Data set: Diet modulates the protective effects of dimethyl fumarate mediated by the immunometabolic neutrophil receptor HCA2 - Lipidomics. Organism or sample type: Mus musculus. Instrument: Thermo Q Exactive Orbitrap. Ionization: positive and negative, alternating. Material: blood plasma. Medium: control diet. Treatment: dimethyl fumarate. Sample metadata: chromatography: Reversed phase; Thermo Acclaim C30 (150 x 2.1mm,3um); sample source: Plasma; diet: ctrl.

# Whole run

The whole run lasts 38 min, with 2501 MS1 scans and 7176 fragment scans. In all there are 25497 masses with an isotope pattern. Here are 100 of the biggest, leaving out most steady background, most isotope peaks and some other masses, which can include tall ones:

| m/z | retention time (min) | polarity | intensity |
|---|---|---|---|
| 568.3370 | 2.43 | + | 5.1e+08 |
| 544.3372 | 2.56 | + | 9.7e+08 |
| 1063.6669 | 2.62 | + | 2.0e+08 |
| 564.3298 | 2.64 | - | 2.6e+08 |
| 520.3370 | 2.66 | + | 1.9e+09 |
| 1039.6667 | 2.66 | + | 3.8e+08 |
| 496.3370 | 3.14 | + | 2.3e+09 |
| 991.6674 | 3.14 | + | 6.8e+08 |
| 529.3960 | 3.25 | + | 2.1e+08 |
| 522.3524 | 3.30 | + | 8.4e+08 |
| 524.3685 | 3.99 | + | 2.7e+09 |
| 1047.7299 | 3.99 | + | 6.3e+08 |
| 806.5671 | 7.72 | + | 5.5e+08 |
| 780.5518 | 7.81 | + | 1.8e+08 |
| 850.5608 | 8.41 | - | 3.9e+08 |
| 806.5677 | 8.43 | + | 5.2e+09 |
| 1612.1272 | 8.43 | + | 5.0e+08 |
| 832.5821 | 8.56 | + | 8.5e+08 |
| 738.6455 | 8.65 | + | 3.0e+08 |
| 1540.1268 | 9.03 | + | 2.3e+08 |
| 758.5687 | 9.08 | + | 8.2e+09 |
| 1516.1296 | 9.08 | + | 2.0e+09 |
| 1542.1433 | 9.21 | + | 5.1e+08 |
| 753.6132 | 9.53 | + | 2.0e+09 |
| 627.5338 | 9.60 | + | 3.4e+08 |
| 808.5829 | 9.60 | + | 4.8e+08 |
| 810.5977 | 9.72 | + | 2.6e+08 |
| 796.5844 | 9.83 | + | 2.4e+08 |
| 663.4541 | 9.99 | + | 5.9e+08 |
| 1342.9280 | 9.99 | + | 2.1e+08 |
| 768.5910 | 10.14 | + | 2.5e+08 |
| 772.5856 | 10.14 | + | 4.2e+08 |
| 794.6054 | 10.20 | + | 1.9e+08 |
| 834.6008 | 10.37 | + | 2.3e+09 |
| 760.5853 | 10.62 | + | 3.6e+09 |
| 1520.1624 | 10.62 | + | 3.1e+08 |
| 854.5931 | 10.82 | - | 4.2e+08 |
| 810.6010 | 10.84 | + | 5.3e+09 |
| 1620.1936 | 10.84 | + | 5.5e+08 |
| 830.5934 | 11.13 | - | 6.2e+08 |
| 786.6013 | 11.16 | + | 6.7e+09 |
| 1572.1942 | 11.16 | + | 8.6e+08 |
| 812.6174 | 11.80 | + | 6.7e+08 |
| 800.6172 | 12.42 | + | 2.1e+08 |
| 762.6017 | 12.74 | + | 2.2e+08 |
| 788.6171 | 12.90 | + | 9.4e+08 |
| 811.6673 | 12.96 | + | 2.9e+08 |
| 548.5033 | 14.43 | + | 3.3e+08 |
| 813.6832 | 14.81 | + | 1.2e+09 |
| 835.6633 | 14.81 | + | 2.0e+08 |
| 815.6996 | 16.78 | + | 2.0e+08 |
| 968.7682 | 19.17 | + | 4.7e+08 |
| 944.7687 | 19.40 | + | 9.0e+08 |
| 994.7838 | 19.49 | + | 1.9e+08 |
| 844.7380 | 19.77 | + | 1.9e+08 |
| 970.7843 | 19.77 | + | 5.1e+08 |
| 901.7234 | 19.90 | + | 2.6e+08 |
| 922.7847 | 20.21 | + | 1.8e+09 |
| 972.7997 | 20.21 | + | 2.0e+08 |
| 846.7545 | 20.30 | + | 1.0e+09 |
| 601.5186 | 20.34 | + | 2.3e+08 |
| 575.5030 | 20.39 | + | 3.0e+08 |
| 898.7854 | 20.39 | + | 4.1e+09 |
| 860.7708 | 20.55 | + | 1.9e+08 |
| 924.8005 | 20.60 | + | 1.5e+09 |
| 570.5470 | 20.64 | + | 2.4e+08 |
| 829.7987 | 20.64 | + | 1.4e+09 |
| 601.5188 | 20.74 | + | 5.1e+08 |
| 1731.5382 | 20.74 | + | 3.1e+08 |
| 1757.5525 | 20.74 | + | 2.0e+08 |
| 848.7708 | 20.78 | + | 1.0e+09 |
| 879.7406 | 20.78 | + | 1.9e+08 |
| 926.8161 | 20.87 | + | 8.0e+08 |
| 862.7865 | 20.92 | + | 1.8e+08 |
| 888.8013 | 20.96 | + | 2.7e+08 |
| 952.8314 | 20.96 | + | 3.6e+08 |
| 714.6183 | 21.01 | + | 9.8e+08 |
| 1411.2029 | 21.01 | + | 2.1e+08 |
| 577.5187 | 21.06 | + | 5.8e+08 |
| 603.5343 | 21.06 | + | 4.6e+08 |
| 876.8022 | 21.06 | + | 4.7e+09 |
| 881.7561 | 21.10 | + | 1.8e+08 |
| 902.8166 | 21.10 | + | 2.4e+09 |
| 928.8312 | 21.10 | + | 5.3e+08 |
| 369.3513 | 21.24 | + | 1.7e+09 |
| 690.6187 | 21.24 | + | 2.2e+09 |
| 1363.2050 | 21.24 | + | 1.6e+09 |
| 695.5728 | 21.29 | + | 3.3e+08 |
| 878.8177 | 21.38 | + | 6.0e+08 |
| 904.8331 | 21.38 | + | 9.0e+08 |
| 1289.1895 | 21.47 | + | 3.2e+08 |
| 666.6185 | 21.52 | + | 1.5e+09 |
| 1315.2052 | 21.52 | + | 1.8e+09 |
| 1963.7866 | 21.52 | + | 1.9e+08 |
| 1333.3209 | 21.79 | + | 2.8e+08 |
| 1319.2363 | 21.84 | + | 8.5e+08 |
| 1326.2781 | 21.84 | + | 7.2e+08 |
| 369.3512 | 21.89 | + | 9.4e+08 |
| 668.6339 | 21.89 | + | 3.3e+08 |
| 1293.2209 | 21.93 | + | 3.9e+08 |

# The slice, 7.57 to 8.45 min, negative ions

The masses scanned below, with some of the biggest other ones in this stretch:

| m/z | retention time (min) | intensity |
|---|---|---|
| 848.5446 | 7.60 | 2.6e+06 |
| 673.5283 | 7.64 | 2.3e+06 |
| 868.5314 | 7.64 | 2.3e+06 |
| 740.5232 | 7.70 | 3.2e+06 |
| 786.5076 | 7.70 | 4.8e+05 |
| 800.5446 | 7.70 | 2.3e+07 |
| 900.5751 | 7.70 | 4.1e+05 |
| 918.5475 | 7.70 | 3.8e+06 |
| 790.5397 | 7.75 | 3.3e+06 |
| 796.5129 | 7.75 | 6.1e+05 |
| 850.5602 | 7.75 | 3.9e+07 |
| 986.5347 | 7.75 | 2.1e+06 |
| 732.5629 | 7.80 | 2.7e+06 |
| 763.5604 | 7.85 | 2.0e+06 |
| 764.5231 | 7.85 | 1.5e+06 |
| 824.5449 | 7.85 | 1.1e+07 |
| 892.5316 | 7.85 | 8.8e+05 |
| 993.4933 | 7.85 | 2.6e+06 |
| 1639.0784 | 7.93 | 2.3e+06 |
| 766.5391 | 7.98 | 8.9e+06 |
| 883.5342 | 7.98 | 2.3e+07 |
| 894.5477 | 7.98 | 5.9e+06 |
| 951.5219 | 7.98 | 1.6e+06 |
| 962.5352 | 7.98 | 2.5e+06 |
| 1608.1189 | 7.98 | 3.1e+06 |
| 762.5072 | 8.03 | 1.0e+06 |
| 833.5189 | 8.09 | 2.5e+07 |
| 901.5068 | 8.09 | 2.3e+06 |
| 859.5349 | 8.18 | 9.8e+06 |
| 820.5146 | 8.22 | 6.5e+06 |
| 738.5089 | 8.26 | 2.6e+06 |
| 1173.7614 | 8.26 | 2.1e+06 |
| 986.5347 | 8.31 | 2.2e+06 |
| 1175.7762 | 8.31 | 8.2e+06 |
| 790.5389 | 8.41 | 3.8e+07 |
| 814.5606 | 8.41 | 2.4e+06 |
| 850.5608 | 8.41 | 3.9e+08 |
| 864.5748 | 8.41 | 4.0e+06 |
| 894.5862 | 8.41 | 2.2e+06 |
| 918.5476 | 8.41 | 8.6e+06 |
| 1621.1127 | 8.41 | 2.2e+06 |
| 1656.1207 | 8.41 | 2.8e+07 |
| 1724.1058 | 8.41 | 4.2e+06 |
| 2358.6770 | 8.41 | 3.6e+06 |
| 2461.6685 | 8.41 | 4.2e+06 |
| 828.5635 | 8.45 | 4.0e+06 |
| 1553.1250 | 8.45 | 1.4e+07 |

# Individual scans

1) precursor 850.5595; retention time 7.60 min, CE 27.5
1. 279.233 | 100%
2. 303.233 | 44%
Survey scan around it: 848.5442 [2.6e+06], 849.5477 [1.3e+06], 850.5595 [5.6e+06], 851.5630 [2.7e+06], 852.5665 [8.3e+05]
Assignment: [M+HCOO]- of PC 18:2_20:4, C46H80NO8P (rule-based lipid annotation). Chain lengths come from the fragments; sn-positions and double-bond positions are open.

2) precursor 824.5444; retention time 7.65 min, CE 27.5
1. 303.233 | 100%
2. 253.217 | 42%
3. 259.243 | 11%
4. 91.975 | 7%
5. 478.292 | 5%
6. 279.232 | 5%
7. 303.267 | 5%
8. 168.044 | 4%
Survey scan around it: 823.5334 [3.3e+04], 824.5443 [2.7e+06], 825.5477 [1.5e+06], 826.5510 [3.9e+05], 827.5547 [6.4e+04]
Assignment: [M+HCOO]- of PC 16:1_20:4, C44H78NO8P (rule-based lipid annotation).

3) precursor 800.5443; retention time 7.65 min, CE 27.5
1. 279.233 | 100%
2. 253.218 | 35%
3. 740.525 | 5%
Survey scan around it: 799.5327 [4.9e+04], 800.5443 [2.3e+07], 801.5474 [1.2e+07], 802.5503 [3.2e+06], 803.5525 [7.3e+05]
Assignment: The fragments point to phosphatidylcholine: PC 16:1_18:2, C42H78NO8P, [M+HCOO]-.

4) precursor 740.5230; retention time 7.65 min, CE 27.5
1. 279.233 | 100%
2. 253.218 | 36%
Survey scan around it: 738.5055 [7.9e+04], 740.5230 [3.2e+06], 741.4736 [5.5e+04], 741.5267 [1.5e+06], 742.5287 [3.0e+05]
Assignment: Likely formula C41H76NO8P ([M-H]-, ion C41H75NO8P-). Likely class: Glycerophospholipids.

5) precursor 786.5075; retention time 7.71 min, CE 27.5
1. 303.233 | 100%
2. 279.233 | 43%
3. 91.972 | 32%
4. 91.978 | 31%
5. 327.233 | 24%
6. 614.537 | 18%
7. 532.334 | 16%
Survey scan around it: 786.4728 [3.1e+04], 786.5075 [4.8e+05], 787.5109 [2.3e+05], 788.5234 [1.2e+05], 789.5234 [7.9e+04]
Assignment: Likely formula C45H74NO8P ([M-H]-, ion C45H73NO8P-). Likely class: Glycerophospholipids.

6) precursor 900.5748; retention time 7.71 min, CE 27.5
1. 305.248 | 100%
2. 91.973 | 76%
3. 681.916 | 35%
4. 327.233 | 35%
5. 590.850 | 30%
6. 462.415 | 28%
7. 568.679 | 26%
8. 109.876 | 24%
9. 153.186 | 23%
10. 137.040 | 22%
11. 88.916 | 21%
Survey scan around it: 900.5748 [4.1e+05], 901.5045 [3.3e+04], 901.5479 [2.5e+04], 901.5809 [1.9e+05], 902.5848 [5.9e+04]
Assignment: Best ion formula, uncertain: C51H83NO10P-. Much of the strong signal is not assigned to this ion.

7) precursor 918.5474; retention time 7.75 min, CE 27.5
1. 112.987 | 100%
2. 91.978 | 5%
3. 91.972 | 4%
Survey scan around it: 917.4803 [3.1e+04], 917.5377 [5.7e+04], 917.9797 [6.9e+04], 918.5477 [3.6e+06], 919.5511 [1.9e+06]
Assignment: Appears at about the same time as scan 1, and together they fit one molecule, C46H80NO8P, as [M+HCOO]- there and [M+HCOO+HCOONa]- here. That would make the ion C48H82NNaO12P-.

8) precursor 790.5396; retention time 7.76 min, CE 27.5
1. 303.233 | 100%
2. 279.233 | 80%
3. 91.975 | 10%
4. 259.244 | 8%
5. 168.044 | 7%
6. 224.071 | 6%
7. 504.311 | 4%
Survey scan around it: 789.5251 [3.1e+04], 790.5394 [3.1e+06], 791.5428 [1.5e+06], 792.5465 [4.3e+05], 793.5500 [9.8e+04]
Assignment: Likely formula C45H78NO8P ([M-H]-, ion C45H77NO8P-). Likely class: Glycerophospholipids.

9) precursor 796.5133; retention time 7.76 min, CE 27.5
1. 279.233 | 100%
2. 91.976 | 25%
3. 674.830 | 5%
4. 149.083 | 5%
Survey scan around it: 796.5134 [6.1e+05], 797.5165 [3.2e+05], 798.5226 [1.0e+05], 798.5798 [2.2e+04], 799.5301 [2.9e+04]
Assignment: Likely the lipid PE 38:5;O2 (C43H76NO10P, [M-H]-).

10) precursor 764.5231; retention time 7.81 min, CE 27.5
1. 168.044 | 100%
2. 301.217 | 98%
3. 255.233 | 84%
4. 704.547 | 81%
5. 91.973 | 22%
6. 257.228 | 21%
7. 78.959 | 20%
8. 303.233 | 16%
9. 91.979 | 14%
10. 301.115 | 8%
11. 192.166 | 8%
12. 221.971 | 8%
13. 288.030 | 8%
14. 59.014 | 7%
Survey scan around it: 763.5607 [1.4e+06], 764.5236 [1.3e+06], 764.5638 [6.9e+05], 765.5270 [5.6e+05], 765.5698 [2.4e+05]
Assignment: Likely formula C43H76NO8P ([M-H]-, ion C43H75NO8P-). Likely class: Glycerophospholipids.

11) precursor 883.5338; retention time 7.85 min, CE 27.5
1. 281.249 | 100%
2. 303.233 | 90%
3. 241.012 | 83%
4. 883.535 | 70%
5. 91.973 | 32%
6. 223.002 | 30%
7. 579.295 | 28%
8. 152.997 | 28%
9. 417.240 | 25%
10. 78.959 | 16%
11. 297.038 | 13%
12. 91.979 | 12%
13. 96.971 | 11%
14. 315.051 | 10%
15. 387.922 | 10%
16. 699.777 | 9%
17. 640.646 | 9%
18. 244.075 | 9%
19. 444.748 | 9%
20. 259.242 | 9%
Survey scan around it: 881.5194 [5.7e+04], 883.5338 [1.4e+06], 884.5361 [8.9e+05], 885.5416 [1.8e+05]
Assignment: [M-H]- of PI 18:1_20:4, C47H81O13P (rule-based lipid annotation).

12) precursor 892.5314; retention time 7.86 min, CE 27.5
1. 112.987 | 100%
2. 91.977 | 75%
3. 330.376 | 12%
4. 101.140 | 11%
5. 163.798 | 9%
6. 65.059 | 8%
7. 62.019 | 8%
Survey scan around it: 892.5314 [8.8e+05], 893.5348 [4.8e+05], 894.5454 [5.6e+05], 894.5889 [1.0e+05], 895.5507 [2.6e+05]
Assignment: This mass peaks at the same time as that of scan 2, and the two masses fit one molecule, C44H78NO8P, as [M+HCOO]- there and [M+HCOO+HCOONa]- here. So this ion is probably C46H80NNaO12P-.

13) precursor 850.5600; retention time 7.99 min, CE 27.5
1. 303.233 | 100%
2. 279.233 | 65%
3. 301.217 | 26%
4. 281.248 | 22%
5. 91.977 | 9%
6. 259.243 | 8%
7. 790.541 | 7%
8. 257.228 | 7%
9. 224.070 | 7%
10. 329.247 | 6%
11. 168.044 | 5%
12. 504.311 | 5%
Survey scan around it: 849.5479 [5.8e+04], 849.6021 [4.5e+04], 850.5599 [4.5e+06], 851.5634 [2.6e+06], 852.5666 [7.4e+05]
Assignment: phosphatidylcholine; PC 38:6; C46H80NO8P; [M+HCOO]-.

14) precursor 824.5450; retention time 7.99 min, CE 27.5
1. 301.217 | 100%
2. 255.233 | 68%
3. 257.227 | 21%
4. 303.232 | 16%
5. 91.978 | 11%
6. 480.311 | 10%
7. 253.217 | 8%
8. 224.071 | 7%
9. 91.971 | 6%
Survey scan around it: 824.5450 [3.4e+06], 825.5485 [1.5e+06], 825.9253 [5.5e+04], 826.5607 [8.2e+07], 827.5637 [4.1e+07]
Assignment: Lipid PC 36:5 (C44H78NO8P, [M+HCOO]-); chains and positions are not fixed.

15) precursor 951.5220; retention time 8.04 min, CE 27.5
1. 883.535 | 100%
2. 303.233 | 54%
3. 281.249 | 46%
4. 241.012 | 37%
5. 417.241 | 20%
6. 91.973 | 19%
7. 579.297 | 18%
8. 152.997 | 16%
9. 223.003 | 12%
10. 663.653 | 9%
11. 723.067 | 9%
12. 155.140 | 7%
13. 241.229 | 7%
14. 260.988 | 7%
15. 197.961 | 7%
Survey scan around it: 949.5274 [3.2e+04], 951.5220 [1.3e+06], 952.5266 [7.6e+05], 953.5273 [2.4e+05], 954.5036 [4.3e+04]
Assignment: Comes out with scan 11, and the two masses fit one molecule, C47H81O13P, as [M-H]- there and [M-H+HCOONa]- here. Lipid PI 38:5 (C47H81O13P, [M-H+HCOONa]-); chains and positions are not fixed. Another ion of the same compound would help confirm this.

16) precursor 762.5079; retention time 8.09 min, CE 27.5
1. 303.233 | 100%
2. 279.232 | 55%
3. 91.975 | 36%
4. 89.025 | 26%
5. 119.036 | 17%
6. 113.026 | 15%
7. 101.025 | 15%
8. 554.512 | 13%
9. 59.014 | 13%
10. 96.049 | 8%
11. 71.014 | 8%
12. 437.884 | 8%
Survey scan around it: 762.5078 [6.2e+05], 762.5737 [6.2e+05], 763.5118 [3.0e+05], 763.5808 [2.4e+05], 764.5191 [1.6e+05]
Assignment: Likely formula C43H74NO8P ([M-H]-, ion C43H73NO8P-). Likely class: Glycerophospholipids.

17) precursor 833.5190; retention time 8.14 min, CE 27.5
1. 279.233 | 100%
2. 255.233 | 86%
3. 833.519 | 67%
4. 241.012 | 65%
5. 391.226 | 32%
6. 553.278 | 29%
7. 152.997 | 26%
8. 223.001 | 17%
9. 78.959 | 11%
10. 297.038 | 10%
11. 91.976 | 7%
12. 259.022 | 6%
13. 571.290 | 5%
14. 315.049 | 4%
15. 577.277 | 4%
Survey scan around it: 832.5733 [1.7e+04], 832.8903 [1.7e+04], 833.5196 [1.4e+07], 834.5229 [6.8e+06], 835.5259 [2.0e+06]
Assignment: phosphatidylinositol; PI 16:0_18:2; C43H79O13P; [M-H]-. Chain lengths come from the fragments; sn-positions and double-bond positions are open.

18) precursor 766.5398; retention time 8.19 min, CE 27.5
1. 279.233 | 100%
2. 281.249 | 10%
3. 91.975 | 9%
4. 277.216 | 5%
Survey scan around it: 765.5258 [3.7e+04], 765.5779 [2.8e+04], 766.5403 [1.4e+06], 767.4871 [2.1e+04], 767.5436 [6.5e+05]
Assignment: Likely formula C43H78NO8P ([M-H]-, ion C43H77NO8P-). Likely class: Glycerophospholipids.

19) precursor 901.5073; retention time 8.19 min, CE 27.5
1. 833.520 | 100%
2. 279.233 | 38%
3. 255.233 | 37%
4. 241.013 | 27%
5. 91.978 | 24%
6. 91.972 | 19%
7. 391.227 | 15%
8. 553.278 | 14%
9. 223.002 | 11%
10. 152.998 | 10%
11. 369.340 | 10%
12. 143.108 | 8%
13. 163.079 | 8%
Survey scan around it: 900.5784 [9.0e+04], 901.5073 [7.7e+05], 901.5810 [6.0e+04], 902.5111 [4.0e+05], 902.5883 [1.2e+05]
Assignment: Comes out with scan 17, and the two masses fit one molecule, C43H79O13P, as [M-H]- there and [M-H+HCOONa]- here. Lipid PI 34:2 (C43H79O13P, [M-H+HCOONa]-); chains and positions are not fixed. Another ion of the same compound would help confirm this.

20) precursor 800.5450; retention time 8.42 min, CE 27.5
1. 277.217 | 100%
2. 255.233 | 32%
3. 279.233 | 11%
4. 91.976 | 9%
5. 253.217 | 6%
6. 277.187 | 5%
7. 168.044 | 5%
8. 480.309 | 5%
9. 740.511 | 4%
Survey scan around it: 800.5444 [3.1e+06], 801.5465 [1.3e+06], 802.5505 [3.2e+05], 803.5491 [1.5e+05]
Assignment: Likely formula C42H78NO8P ([M+HCOO]-, ion C43H79NO10P-). Likely class: Glycerophospholipids.

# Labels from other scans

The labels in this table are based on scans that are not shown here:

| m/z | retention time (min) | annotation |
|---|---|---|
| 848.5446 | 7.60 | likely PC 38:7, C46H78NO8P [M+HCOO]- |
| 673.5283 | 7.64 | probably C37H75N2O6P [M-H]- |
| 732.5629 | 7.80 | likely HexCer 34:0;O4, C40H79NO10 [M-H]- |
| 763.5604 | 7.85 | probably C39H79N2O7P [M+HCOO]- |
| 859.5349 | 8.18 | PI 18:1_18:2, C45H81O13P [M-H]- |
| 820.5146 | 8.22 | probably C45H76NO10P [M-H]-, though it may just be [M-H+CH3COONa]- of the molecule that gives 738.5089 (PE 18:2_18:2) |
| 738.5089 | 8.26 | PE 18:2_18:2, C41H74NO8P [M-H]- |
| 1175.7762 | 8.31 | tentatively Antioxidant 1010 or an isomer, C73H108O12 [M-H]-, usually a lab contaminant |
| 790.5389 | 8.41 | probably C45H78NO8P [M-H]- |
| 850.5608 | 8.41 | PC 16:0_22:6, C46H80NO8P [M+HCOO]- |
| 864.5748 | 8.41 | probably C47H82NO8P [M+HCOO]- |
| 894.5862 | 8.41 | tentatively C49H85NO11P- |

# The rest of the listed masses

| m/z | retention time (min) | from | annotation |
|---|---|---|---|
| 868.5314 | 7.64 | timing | probably [M+HCOO+HCOONa]- of the molecule that gives 800.5446 (PC 16:1_18:2) |
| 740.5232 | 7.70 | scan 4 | probably C41H76NO8P [M-H]- |
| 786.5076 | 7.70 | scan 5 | probably C45H74NO8P [M-H]- |
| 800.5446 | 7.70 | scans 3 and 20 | PC 16:1_18:2, C42H78NO8P [M+HCOO]- |
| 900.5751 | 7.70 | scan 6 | tentatively C51H83NO10P- (the spectrum may be mixed) |
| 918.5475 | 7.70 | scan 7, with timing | probably [M+HCOO+HCOONa]- of the molecule that gives 850.5602 (PC 18:2_20:4) |
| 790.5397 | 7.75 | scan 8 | probably C45H78NO8P [M-H]- |
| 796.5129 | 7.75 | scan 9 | likely PE 38:5;O2, C43H76NO10P [M-H]- |
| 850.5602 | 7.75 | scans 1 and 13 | PC 18:2_20:4, C46H80NO8P [M+HCOO]- |
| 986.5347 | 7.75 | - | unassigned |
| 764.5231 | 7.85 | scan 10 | probably C43H76NO8P [M-H]- |
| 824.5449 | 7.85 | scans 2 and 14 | PC 16:1_20:4, C44H78NO8P [M+HCOO]- |
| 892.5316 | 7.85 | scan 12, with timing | probably [M+HCOO+HCOONa]- of the molecule that gives 824.5449 (PC 16:1_20:4) |
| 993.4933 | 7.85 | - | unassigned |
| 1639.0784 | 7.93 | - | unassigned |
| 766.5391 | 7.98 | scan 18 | probably C43H78NO8P [M-H]- |
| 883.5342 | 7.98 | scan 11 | PI 18:1_20:4, C47H81O13P [M-H]- |
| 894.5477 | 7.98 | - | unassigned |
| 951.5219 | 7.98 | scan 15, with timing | probably [M-H+HCOONa]- of the molecule that gives 883.5342 (PI 18:1_20:4) |
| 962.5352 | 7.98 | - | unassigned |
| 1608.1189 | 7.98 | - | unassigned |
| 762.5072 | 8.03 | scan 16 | probably C43H74NO8P [M-H]- |
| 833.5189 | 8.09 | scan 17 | PI 16:0_18:2, C43H79O13P [M-H]- |
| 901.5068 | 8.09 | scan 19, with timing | probably [M-H+HCOONa]- of the molecule that gives 833.5189 (PI 16:0_18:2) |
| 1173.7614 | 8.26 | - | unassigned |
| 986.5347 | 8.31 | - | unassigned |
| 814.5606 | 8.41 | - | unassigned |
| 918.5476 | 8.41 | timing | probably [M+HCOO+HCOONa]- of the molecule that gives 850.5608 (PC 16:0_22:6) |
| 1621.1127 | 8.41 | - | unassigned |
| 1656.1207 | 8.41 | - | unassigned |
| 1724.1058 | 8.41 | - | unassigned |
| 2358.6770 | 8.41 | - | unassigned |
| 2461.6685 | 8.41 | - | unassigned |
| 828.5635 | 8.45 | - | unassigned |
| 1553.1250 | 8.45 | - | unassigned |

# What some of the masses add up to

- At 7.70 min, 2 masses probably come from one molecule, PC 16:1_18:2 (C42H78NO8P): 800.5446 [M+HCOO]- and 868.5314 [M+HCOO+HCOONa]-.
- At 7.75 min, 2 masses probably come from one molecule, PC 18:2_20:4 (C46H80NO8P): 850.5602 [M+HCOO]- and 918.5475 [M+HCOO+HCOONa]-.
- At 7.85 min, 2 masses probably come from one molecule, PC 16:1_20:4 (C44H78NO8P): 824.5449 [M+HCOO]- and 892.5316 [M+HCOO+HCOONa]-.
- At 7.98 min, 2 masses probably come from one molecule, PI 18:1_20:4 (C47H81O13P): 883.5342 [M-H]- and 951.5219 [M-H+HCOONa]-.
- At 8.09 min, 2 masses probably come from one molecule, PI 16:0_18:2 (C43H79O13P): 833.5189 [M-H]- and 901.5068 [M-H+HCOONa]-.
- At 8.41 min, 2 masses probably come from one molecule, PC 16:0_22:6 (C46H80NO8P): 850.5608 [M+HCOO]- and 918.5476 [M+HCOO+HCOONa]-.